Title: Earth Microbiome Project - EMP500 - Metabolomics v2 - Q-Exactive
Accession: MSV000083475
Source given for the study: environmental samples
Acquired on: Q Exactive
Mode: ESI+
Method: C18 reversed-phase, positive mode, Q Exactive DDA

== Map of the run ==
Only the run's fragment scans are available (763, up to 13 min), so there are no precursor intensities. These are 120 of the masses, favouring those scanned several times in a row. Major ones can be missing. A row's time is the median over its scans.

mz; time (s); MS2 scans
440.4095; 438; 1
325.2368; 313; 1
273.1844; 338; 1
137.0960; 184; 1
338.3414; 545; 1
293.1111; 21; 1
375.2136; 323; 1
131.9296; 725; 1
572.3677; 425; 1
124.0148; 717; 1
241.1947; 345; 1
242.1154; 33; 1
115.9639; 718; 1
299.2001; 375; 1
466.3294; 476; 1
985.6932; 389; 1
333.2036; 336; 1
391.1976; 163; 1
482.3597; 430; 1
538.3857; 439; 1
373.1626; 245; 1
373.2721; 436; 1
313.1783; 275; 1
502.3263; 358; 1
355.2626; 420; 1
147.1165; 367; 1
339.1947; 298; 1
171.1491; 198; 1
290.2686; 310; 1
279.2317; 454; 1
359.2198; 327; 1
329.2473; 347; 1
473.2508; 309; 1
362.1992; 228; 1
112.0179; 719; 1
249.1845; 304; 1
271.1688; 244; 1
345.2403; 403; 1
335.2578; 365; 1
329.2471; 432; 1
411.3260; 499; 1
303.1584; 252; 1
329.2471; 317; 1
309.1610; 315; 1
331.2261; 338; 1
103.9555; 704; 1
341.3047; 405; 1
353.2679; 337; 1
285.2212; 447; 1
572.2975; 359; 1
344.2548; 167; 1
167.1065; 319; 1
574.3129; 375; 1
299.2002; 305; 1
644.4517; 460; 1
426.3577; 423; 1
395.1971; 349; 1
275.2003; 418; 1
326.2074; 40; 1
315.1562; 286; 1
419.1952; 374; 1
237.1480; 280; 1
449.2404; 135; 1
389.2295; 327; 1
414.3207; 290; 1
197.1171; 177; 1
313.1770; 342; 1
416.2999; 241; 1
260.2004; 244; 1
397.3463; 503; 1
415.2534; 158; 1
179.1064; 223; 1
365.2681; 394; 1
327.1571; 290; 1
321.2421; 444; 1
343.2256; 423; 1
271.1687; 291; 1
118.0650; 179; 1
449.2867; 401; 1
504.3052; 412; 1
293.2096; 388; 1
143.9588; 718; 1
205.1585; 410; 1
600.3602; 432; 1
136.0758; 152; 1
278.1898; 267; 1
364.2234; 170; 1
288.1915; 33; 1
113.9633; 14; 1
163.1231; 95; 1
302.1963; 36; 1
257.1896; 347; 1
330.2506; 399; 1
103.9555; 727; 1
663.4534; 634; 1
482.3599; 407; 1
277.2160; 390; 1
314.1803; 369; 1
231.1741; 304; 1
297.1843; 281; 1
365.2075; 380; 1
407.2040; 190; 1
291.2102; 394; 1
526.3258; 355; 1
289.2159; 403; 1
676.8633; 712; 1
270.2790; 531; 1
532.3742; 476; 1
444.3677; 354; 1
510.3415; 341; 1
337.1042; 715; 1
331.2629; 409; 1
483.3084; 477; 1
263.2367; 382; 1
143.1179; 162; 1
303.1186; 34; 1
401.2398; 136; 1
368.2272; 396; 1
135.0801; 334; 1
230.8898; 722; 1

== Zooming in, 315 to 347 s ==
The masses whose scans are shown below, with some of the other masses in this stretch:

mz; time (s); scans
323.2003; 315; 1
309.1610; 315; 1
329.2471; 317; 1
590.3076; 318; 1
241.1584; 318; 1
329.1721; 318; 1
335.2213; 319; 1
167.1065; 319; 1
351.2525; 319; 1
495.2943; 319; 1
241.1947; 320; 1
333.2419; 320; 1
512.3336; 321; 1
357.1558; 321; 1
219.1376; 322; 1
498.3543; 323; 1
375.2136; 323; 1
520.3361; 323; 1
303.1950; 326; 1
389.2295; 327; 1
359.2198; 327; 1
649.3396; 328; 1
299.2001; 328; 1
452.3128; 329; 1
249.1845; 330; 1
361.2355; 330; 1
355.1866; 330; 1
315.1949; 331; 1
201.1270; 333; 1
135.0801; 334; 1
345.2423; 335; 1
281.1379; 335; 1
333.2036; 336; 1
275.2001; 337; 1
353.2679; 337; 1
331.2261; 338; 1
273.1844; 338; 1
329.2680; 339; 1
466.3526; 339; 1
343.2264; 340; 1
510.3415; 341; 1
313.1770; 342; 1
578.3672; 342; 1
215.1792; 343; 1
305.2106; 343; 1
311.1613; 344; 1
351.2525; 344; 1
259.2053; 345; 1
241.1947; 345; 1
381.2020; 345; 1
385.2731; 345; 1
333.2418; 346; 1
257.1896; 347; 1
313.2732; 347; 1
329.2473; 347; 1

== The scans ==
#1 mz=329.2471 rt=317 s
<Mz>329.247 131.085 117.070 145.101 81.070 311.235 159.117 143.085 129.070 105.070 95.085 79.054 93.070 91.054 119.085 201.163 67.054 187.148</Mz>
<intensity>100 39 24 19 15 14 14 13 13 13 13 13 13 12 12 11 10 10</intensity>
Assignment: Likely the lipid FA 22:5;O (C22H34O3, [M+H-H2O]+).
Assigned peaks: 329.247 C22H33O2+ precursor; 201.163 C15H21+ (loss of C7H12O2); 187.148 C14H19+ (loss of C8H14O2); 159.117 C12H15+ (loss of C10H18O2); 145.101 C11H13+ (loss of C11H20O2); 143.085 C11H11+ (loss of C11H22O2); 131.085 C10H11+ (loss of C12H22O2); 129.070 C10H9+; 119.085 C9H11+; 117.070 C9H9+; 105.070 C8H9+; 95.085 C7H11+; 93.070 C7H9+; 91.054 C7H7+; 81.070 C6H9+; 79.054 C6H7+; 67.054 C5H7+

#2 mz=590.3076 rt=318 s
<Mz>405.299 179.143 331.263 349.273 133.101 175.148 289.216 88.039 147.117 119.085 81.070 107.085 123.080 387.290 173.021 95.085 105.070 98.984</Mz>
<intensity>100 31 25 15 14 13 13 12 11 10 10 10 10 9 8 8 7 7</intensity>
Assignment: Ion C28H49NO10P+, likely [M+H]+ of C28H48NO10P; structure open.
Possible structures for C28H48NO10P [M+H]+ (probability): CCCCCc1oc(C=CCCCCCCCCC(=O)OCC(O)COP(=O)(O)OCC(N)C(=O)O)c(C)c1C (in silico) 6%; CCCCCc1oc(C=CCCCCCCCCC(=O)OC(CO)COP(=O)(O)OCC(N)C(=O)O)c(C)c1C (in silico) 5%; something else 89%
Assigned peaks: 405.299 C25H41O4+ (loss of C3H8NO6P); 387.290 C25H39O3+; 349.273 C22H37O3+; 331.263 C22H35O2+; 289.216 C19H29O2+; 179.143 C12H19O+; 175.148 C13H19+; 173.021 C3H10O6P+; 147.117 C11H15+; 133.101 C10H13+; 123.080 C8H11O+; 119.085 C9H11+; 107.085 C8H11+; 105.070 C8H9+; 98.984 H4O4P+; 95.085 C7H11+; 88.039 C3H6NO2+; 81.070 C6H9+

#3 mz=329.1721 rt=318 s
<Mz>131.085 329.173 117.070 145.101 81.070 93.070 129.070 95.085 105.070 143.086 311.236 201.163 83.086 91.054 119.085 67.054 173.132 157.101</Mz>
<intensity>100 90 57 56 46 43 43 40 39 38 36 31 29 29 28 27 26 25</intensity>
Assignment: Tentative composition C18H26NaO4+.
Assigned peaks: 329.173 C18H26NaO4+ precursor; 201.163 C15H21+ (loss of C3H5NaO4); 173.132 C13H17+ (loss of C5H9NaO4); 157.101 C12H13+ (loss of C6H13NaO4); 145.101 C11H13+ (loss of C7H13NaO4); 143.086 C11H11+ (loss of C7H15NaO4); 131.085 C10H11+ (loss of C8H15NaO4); 129.070 C10H9+; 119.085 C9H11+; 117.070 C9H9+; 105.070 C8H9+; 95.085 C7H11+; 93.070 C7H9+; 91.054 C7H7+; 83.086 C6H11+; 81.070 C6H9+; 67.054 C5H7+

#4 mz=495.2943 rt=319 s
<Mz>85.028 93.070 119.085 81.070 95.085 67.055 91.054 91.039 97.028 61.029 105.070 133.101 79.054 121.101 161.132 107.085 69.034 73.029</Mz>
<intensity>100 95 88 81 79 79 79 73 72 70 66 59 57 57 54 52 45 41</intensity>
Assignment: Tentative composition C27H43O8+.
Assigned peaks: 161.132 C12H17+; 133.101 C10H13+; 121.101 C9H13+; 119.085 C9H11+; 107.085 C8H11+; 105.070 C8H9+; 97.028 C5H5O2+; 95.085 C7H11+; 93.070 C7H9+; 91.054 C7H7+; 91.039 C3H7O3+; 85.028 C4H5O2+; 81.070 C6H9+; 79.054 C6H7+; 73.029 C3H5O2+; 69.034 C4H5O+; 67.055 C5H7+; 61.029 C2H5O2+

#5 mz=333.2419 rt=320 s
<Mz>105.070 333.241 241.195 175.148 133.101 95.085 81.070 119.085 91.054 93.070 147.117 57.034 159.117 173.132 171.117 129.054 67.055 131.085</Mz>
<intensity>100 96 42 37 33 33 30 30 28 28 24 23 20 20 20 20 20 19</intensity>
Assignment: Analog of *OCC1CO1 with * = one 20:4 acyl chain; mass difference -28.0313, -C2H4. Ion C21H33O3+, neutral C21H32O3. Most simply C2H4 fewer (chain two carbons shorter), position undetermined. Treat the relationship as a lead only.
Assigned peaks: 333.241 C21H33O3+ precursor; 241.195 C18H25+ (loss of C3H8O3); 175.148 C13H19+ (loss of C8H14O3); 171.117 C13H15+ (loss of C8H18O3); 159.117 C12H15+ (loss of C9H18O3); 147.117 C11H15+ (loss of C10H18O3); 133.101 C10H13+; 131.085 C10H11+; 129.054 C6H9O3+; 119.085 C9H11+; 105.070 C8H9+; 95.085 C7H11+; 93.070 C7H9+; 91.054 C7H7+; 81.070 C6H9+; 67.055 C5H7+; 57.034 C3H5O+

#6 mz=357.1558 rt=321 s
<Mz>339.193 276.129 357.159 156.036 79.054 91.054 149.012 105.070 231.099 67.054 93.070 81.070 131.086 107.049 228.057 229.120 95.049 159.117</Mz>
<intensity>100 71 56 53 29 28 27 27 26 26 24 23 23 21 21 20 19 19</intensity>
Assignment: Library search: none. No confident formula. By mass alone: 159.117 C12H15+, 131.086 C10H11+, 107.049 C7H7O+, 105.070 C8H9+, 95.049 C6H7O+, 93.070 C7H9+, 91.054 C7H7+, 81.070 C6H9+, 79.054 C6H7+, 67.054 C5H7+. Often a marker: 91.054 (benzyl or tropylium); isomers are possible.

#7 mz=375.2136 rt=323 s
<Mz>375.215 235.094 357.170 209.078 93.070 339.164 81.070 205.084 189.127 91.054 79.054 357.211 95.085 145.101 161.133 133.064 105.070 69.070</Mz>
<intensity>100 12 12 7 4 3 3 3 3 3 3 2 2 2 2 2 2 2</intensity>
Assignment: Ion C20H32NaO5+, likely [M+Na]+ of C20H32O5; structure open.
Possible structures for C20H32O5 [M+Na]+ (probability): PGI2, CCCCCC(O)C=CC1C(O)CC2OC(=CCCCC(=O)O)CC21 45%; Thromboxane A2, CCCCCC(O)C=CC1OC2CC(O2)C1CC=CCCCC(=O)O 16%; CCCCCC=CC=CC1CC(C(O)CC=CCCCC(=O)O)OO1 5%; CCCCCC=CCC(O)C(O)C=CC1CC=CC(O)CCC(=O)O1 (in silico) 3%; something else 31%
Assigned peaks: 375.215 C20H32NaO5+ precursor; 235.094 C11H16NaO4+ (loss of C9H16O); 209.078 C9H14NaO4+ (loss of C11H18O); 205.084 C10H14NaO3+ (loss of C10H18O2); 189.127 C13H17O+ (loss of C7H15NaO4); 161.133 C12H17+; 145.101 C11H13+; 133.064 C9H9O+; 105.070 C8H9+; 95.085 C7H11+; 93.070 C7H9+; 91.054 C7H7+; 81.070 C6H9+; 79.054 C6H7+; 69.070 C5H9+

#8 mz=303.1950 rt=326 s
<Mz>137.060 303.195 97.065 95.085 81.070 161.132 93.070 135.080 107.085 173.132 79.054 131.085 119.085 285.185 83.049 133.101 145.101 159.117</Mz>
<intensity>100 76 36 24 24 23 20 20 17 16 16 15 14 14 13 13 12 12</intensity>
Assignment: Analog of nandrolone (CC12CCC3C4=C(CCC3C1CCC2O)CC(=O)CC4); mass difference +27.9949, +CO. That gives C19H26O3 ([M+H]+). The scaffold is a hypothesis.
Assigned peaks: 303.195 C19H27O3+ precursor; 285.185 C19H25O2+ (loss of H2O); 161.132 C12H17+ (loss of C7H10O3); 159.117 C12H15+ (loss of C7H12O3); 145.101 C11H13+ (loss of C8H14O3); 137.060 C8H9O2+ (loss of C11H18O); 135.080 C9H11O+ (loss of C10H16O2); 133.101 C10H13+ (loss of C9H14O3); 131.085 C10H11+ (loss of C9H16O3); 119.085 C9H11+ (loss of C10H16O3); 107.085 C8H11+ (loss of C11H16O3); 97.065 C6H9O+; 95.085 C7H11+; 93.070 C7H9+; 83.049 C5H7O+; 81.070 C6H9+; 79.054 C6H7+

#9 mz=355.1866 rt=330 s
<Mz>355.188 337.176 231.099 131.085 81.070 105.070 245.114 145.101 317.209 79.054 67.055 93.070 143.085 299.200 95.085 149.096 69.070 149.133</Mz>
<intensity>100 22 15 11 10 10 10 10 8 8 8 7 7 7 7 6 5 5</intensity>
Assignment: Tentative composition C20H28NaO4+. This scan alone may not settle the call.
Assigned peaks: 355.188 C20H28NaO4+ precursor; 337.176 C20H26NaO3+ (loss of H2O); 245.114 C13H18NaO3+ (loss of C7H10O); 231.099 C12H16NaO3+ (loss of C8H12O); 149.133 C11H17+; 149.096 C10H13O+; 145.101 C11H13+; 143.085 C11H11+; 131.085 C10H11+; 105.070 C8H9+; 95.085 C7H11+; 93.070 C7H9+; 81.070 C6H9+; 79.054 C6H7+; 69.070 C5H9+; 67.055 C5H7+

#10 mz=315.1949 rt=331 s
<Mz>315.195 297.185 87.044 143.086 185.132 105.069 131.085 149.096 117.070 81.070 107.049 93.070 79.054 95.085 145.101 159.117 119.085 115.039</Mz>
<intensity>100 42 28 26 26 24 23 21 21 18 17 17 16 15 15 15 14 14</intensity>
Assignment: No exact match. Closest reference: PGB1, CCCCCC(O)C=CC1=C(CCCCCCC(=O)O)C(=O)CC1 ([M+H-H2O]+ 319.2268), shifted by -4.0313 (-H4). Ion formula C20H27O3+. Treat the relationship as a lead only.
Assigned peaks: 315.195 C20H27O3+ precursor; 297.185 C20H25O2+ (loss of H2O); 185.132 C14H17+ (loss of C6H10O3); 159.117 C12H15+ (loss of C8H12O3); 145.101 C11H13+ (loss of C9H14O3); 143.086 C11H11+ (loss of C9H16O3); 131.085 C10H11+ (loss of C10H16O3); 119.085 C9H11+ (loss of C11H16O3); 117.070 C9H9+ (loss of C11H18O3); 115.039 C5H7O3+; 105.069 C8H9+; 95.085 C7H11+; 93.070 C7H9+; 87.044 C4H7O2+; 81.070 C6H9+; 79.054 C6H7+

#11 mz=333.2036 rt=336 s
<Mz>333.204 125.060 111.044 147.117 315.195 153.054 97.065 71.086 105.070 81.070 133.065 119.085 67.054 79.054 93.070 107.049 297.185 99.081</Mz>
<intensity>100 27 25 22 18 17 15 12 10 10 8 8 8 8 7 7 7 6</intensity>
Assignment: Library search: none. Tentative formulas, best first: C18H30NaO4+, score 0.31. By mass alone: 153.054 C8H9O3+, 147.117 C11H15+, 125.060 C7H9O2+, 119.085 C9H11+, 111.044 C6H7O2+, 107.049 C7H7O+, 105.070 C8H9+, 99.081 C6H11O+, 97.065 C6H9O+, 93.070 C7H9+, 81.070 C6H9+, 79.054 C6H7+, 71.086 C5H11+, 67.054 C5H7+.

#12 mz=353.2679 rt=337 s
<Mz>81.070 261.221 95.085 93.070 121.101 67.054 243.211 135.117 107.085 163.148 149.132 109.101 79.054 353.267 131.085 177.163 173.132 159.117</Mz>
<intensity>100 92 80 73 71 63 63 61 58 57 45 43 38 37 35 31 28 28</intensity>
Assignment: A weak lead: MG 18:3, C21H36O4, [M+H]+.
Assigned peaks: 353.267 C21H37O4+ precursor; 261.221 C18H29O+ (loss of C3H8O3); 243.211 C18H27+; 177.163 C13H21+ (loss of C8H16O4); 173.132 C13H17+; 163.148 C12H19+ (loss of C9H18O4); 159.117 C12H15+; 149.132 C11H17+; 135.117 C10H15+; 131.085 C10H11+; 121.101 C9H13+; 109.101 C8H13+; 107.085 C8H11+; 95.085 C7H11+; 93.070 C7H9+; 81.070 C6H9+; 79.054 C6H7+; 67.054 C5H7+

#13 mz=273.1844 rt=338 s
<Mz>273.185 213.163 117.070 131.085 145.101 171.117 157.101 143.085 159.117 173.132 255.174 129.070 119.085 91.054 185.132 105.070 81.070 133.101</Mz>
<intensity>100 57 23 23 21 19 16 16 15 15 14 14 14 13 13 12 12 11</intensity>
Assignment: A weak lead: FA 18:5;O, C18H26O3, [M+H-H2O]+.
Assigned peaks: 273.185 C18H25O2+ precursor; 255.174 C18H23O+ (loss of H2O); 213.163 C16H21+ (loss of C2H4O2); 185.132 C14H17+ (loss of C4H8O2); 173.132 C13H17+ (loss of C5H8O2); 171.117 C13H15+ (loss of C5H10O2); 159.117 C12H15+ (loss of C6H10O2); 157.101 C12H13+ (loss of C6H12O2); 145.101 C11H13+ (loss of C7H12O2); 143.085 C11H11+ (loss of C7H14O2); 133.101 C10H13+ (loss of C8H12O2); 131.085 C10H11+ (loss of C8H14O2); 129.070 C10H9+ (loss of C8H16O2); 119.085 C9H11+ (loss of C9H14O2); 117.070 C9H9+ (loss of C9H16O2); 105.070 C8H9+ (loss of C10H16O2); 91.054 C7H7+ (loss of C11H18O2); 81.070 C6H9+ (loss of C12H16O2)

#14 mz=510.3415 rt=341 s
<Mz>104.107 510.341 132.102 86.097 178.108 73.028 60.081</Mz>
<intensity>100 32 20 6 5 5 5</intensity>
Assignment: Likely LDGCC 18:4, CCC=CCC=CCC=CCC=CCCCCC(=O)OCC(O)COC(OCC[N+](C)(C)C)C(=O)[O-] or a close isomer (C28H47NO7, [M+H]+). Likely class: Fatty Acyls.
Assigned peaks: 510.341 C28H48NO7+ precursor; 178.108 C7H16NO4+; 132.102 C6H14NO2+; 104.107 C5H14NO+; 86.097 C5H12N+; 73.028 C3H5O2+; 60.081 C3H10N+

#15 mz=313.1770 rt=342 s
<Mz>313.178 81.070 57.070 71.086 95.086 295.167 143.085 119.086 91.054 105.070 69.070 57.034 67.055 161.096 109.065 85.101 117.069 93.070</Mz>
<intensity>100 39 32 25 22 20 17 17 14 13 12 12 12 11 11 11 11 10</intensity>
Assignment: Tentative composition C20H25O3+.
Assigned peaks: 313.178 C20H25O3+ precursor; 161.096 C11H13O+ (loss of C9H12O2); 143.085 C11H11+ (loss of C9H14O3); 119.086 C9H11+ (loss of C11H14O3); 117.069 C9H9+ (loss of C11H16O3); 109.065 C7H9O+; 105.070 C8H9+; 95.086 C7H11+; 93.070 C7H9+; 91.054 C7H7+; 85.101 C6H13+; 81.070 C6H9+; 71.086 C5H11+; 69.070 C5H9+; 67.055 C5H7+; 57.070 C4H9+; 57.034 C3H5O+

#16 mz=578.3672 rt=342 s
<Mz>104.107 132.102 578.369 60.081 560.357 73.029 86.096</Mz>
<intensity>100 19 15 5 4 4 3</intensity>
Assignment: Tentative composition C32H52NO8+.
Assigned peaks: 578.369 C32H52NO8+ precursor; 560.357 C32H50NO7+ (loss of H2O); 132.102 C6H14NO2+; 104.107 C5H14NO+; 60.081 C3H10N+

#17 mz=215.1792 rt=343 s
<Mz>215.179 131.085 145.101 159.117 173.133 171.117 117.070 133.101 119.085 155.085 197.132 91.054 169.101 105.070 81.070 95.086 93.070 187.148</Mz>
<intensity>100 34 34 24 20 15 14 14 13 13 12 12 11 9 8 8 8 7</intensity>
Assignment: Composition C16H23+; not identified further.
Assigned peaks: 215.179 C16H23+ precursor; 187.148 C14H19+ (loss of C2H4); 173.133 C13H17+ (loss of C3H6); 171.117 C13H15+ (loss of C3H8); 159.117 C12H15+ (loss of C4H8); 145.101 C11H13+ (loss of C5H10); 133.101 C10H13+ (loss of C6H10); 131.085 C10H11+ (loss of C6H12); 119.085 C9H11+ (loss of C7H12); 117.070 C9H9+ (loss of C7H14); 105.070 C8H9+ (loss of C8H14); 95.086 C7H11+ (loss of C9H12); 93.070 C7H9+ (loss of C9H14); 91.054 C7H7+ (loss of C9H16); 81.070 C6H9+ (loss of C10H14)

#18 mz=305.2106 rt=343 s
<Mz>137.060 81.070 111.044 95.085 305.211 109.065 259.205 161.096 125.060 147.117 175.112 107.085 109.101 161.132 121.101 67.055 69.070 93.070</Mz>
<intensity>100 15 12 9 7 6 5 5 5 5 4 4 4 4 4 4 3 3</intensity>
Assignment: Composition C19H29O3+; not identified further.
Assigned peaks: 305.211 C19H29O3+ precursor; 259.205 C18H27O+ (loss of CH2O2); 175.112 C12H15O+ (loss of C7H14O2); 161.096 C11H13O+ (loss of C8H16O2); 147.117 C11H15+ (loss of C8H14O3); 137.060 C8H9O2+ (loss of C11H20O); 125.060 C7H9O2+ (loss of C12H20O); 111.044 C6H7O2+ (loss of C13H22O); 109.065 C7H9O+ (loss of C12H20O2); 95.085 C7H11+; 81.070 C6H9+

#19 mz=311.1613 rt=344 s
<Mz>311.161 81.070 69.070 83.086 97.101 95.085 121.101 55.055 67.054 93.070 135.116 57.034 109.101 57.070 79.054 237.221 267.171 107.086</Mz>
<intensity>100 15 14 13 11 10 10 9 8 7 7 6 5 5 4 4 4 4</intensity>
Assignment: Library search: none. Tentative formulas, best first: C13H28O6P+, score 0.68; C18H24NaO3+, score 0.12. If right, neutral C13H27O6P, [M+H]+. Assuming C13H28O6P+: assigned ions: 267.171 C12H28O4P+, 135.116 C10H15+, 121.101 C9H13+, 109.101 C8H13+, 107.086 C8H11+, 97.101 C7H13+, 95.085 C7H11+, 93.070 C7H9+, 83.086 C6H11+, 81.070 C6H9+, 79.054 C6H7+, 69.070 C5H9+, 67.054 C5H7+, 57.070 C4H9+, 57.034 C3H5O+, 55.055 C4H7+. Losses from the precursor: CO2 to 267.171.

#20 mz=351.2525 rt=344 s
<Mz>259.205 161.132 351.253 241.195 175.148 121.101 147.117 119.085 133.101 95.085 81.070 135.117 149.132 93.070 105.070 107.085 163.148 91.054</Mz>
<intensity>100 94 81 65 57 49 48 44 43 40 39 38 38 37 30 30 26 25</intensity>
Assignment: Likely the lipid MG 18:4 (C21H34O4, [M+H]+).
Assigned peaks: 351.253 C21H35O4+ precursor; 259.205 C18H27O+ (loss of C3H8O3); 241.195 C18H25+; 175.148 C13H19+ (loss of C8H16O4); 163.148 C12H19+ (loss of C9H16O4); 161.132 C12H17+ (loss of C9H18O4); 149.132 C11H17+; 147.117 C11H15+; 135.117 C10H15+; 133.101 C10H13+; 121.101 C9H13+; 119.085 C9H11+; 107.085 C8H11+; 105.070 C8H9+; 95.085 C7H11+; 93.070 C7H9+; 91.054 C7H7+; 81.070 C6H9+

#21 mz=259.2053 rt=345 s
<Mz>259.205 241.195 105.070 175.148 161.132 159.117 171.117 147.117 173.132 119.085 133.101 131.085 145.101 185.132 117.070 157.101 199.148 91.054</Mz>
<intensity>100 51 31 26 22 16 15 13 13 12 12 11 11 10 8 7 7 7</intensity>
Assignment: Composition C18H27O+; not identified further. Likely class: Fatty Acyls.
Assigned peaks: 259.205 C18H27O+ precursor; 241.195 C18H25+ (loss of H2O); 199.148 C15H19+ (loss of C3H8O); 185.132 C14H17+ (loss of C4H10O); 175.148 C13H19+ (loss of C5H8O); 173.132 C13H17+ (loss of C5H10O); 171.117 C13H15+ (loss of C5H12O); 161.132 C12H17+ (loss of C6H10O); 159.117 C12H15+ (loss of C6H12O); 157.101 C12H13+ (loss of C6H14O); 147.117 C11H15+ (loss of C7H12O); 145.101 C11H13+ (loss of C7H14O); 133.101 C10H13+ (loss of C8H14O); 131.085 C10H11+ (loss of C8H16O); 119.085 C9H11+ (loss of C9H16O); 117.070 C9H9+ (loss of C9H18O); 105.070 C8H9+ (loss of C10H18O); 91.054 C7H7+ (loss of C11H20O)

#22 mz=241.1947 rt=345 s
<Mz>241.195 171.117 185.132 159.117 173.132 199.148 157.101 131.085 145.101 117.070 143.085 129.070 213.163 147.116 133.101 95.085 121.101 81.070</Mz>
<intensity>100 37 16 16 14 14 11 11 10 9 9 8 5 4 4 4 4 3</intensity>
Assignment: Composition C18H25+; not identified further.
Assigned peaks: 241.195 C18H25+ precursor; 213.163 C16H21+ (loss of C2H4); 199.148 C15H19+ (loss of C3H6); 185.132 C14H17+ (loss of C4H8); 173.132 C13H17+ (loss of C5H8); 171.117 C13H15+ (loss of C5H10); 159.117 C12H15+ (loss of C6H10); 157.101 C12H13+ (loss of C6H12); 147.116 C11H15+ (loss of C7H10); 145.101 C11H13+ (loss of C7H12); 143.085 C11H11+ (loss of C7H14); 133.101 C10H13+ (loss of C8H12); 131.085 C10H11+ (loss of C8H14); 129.070 C10H9+ (loss of C8H16); 121.101 C9H13+ (loss of C9H12); 117.070 C9H9+ (loss of C9H16); 95.085 C7H11+ (loss of C11H14); 81.070 C6H9+ (loss of C12H16)

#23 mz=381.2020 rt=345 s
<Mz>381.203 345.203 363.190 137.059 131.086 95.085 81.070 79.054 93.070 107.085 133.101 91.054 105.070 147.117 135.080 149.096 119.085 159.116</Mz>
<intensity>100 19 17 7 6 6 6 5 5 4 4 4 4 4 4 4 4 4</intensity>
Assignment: Tentative composition C22H30NaO4+. This scan alone may not settle the call.
Possible structures for C22H30O4 [M+Na]+ (probability): CC(C=CC=C(C)C(=O)CC12OC1(C)CC(O)CC2(C)C)=CC=CC=O (in silico) 12%; something else 88%
Assigned peaks: 381.203 C22H30NaO4+ precursor; 159.116 C12H15+; 149.096 C10H13O+; 147.117 C11H15+; 137.059 C8H9O2+; 135.080 C9H11O+; 133.101 C10H13+; 131.086 C10H11+; 119.085 C9H11+; 107.085 C8H11+; 105.070 C8H9+; 95.085 C7H11+; 93.070 C7H9+; 91.054 C7H7+; 81.070 C6H9+; 79.054 C6H7+

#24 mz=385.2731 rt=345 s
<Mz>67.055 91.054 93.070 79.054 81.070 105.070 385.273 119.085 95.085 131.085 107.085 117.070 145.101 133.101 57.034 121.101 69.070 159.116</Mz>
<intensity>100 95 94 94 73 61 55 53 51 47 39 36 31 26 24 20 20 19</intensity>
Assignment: Composition C25H37O3+; not identified further.
Assigned peaks: 385.273 C25H37O3+ precursor; 159.116 C12H15+; 145.101 C11H13+; 133.101 C10H13+; 131.085 C10H11+; 121.101 C9H13+; 119.085 C9H11+; 117.070 C9H9+; 107.085 C8H11+; 105.070 C8H9+; 95.085 C7H11+; 93.070 C7H9+; 91.054 C7H7+; 81.070 C6H9+; 79.054 C6H7+; 69.070 C5H9+; 67.055 C5H7+; 57.034 C3H5O+

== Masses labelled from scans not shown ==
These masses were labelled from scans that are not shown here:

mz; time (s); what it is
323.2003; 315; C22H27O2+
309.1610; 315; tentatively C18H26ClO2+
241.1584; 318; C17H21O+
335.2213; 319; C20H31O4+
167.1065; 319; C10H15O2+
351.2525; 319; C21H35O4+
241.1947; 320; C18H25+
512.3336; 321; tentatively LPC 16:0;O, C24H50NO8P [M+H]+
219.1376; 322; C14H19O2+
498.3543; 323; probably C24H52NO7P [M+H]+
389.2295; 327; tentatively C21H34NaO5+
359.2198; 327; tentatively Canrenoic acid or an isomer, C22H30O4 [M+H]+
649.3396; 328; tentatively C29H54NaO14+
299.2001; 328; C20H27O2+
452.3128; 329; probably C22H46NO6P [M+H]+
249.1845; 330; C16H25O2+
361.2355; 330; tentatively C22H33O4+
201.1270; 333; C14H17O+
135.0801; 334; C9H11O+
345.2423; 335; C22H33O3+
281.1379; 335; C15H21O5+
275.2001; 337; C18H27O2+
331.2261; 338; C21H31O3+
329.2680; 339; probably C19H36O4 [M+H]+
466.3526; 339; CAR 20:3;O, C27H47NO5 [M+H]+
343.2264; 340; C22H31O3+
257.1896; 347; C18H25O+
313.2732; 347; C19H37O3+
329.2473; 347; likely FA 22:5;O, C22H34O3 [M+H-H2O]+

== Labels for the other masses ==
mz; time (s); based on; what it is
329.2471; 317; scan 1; likely FA 22:5;O, C22H34O3 [M+H-H2O]+
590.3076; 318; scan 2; probably C28H48NO10P [M+H]+
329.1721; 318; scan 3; tentatively C18H26NaO4+
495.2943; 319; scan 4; tentatively C27H43O8+
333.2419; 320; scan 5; C21H33O3+
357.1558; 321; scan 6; unlabelled
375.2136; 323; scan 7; probably C20H32O5 [M+Na]+
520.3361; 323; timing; probably [M+Na]+ of the molecule that gives 498.3543 (C24H52NO7P)
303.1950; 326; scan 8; probably C19H26O3 [M+H]+
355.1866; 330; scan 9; tentatively C20H28NaO4+
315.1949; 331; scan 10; C20H27O3+
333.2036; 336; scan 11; unlabelled
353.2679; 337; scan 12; tentatively MG 18:3, C21H36O4 [M+H]+
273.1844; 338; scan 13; tentatively FA 18:5;O, C18H26O3 [M+H-H2O]+
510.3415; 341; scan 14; likely LDGCC 18:4 or an isomer, C28H47NO7 [M+H]+
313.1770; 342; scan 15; tentatively C20H25O3+
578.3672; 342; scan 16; tentatively C32H52NO8+
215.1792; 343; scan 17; C16H23+
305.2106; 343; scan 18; C19H29O3+
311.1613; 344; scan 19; unlabelled
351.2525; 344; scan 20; likely MG 18:4, C21H34O4 [M+H]+
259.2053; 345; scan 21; C18H27O+
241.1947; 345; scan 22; C18H25+
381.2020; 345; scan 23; tentatively C22H30NaO4+
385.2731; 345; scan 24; C25H37O3+
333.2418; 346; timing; probably [M+H-H2O]+ of the molecule that gives 351.2525 (likely MG 18:4)

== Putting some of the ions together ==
- At 323 s, 2 masses probably come from one molecule, C24H52NO7P: 498.3543 [M+H]+ and 520.3361 [M+Na]+.
- At 344 s, 2 masses probably come from one molecule, likely MG 18:4 (C21H34O4): 351.2525 [M+H]+ and 333.2418 [M+H-H2O]+.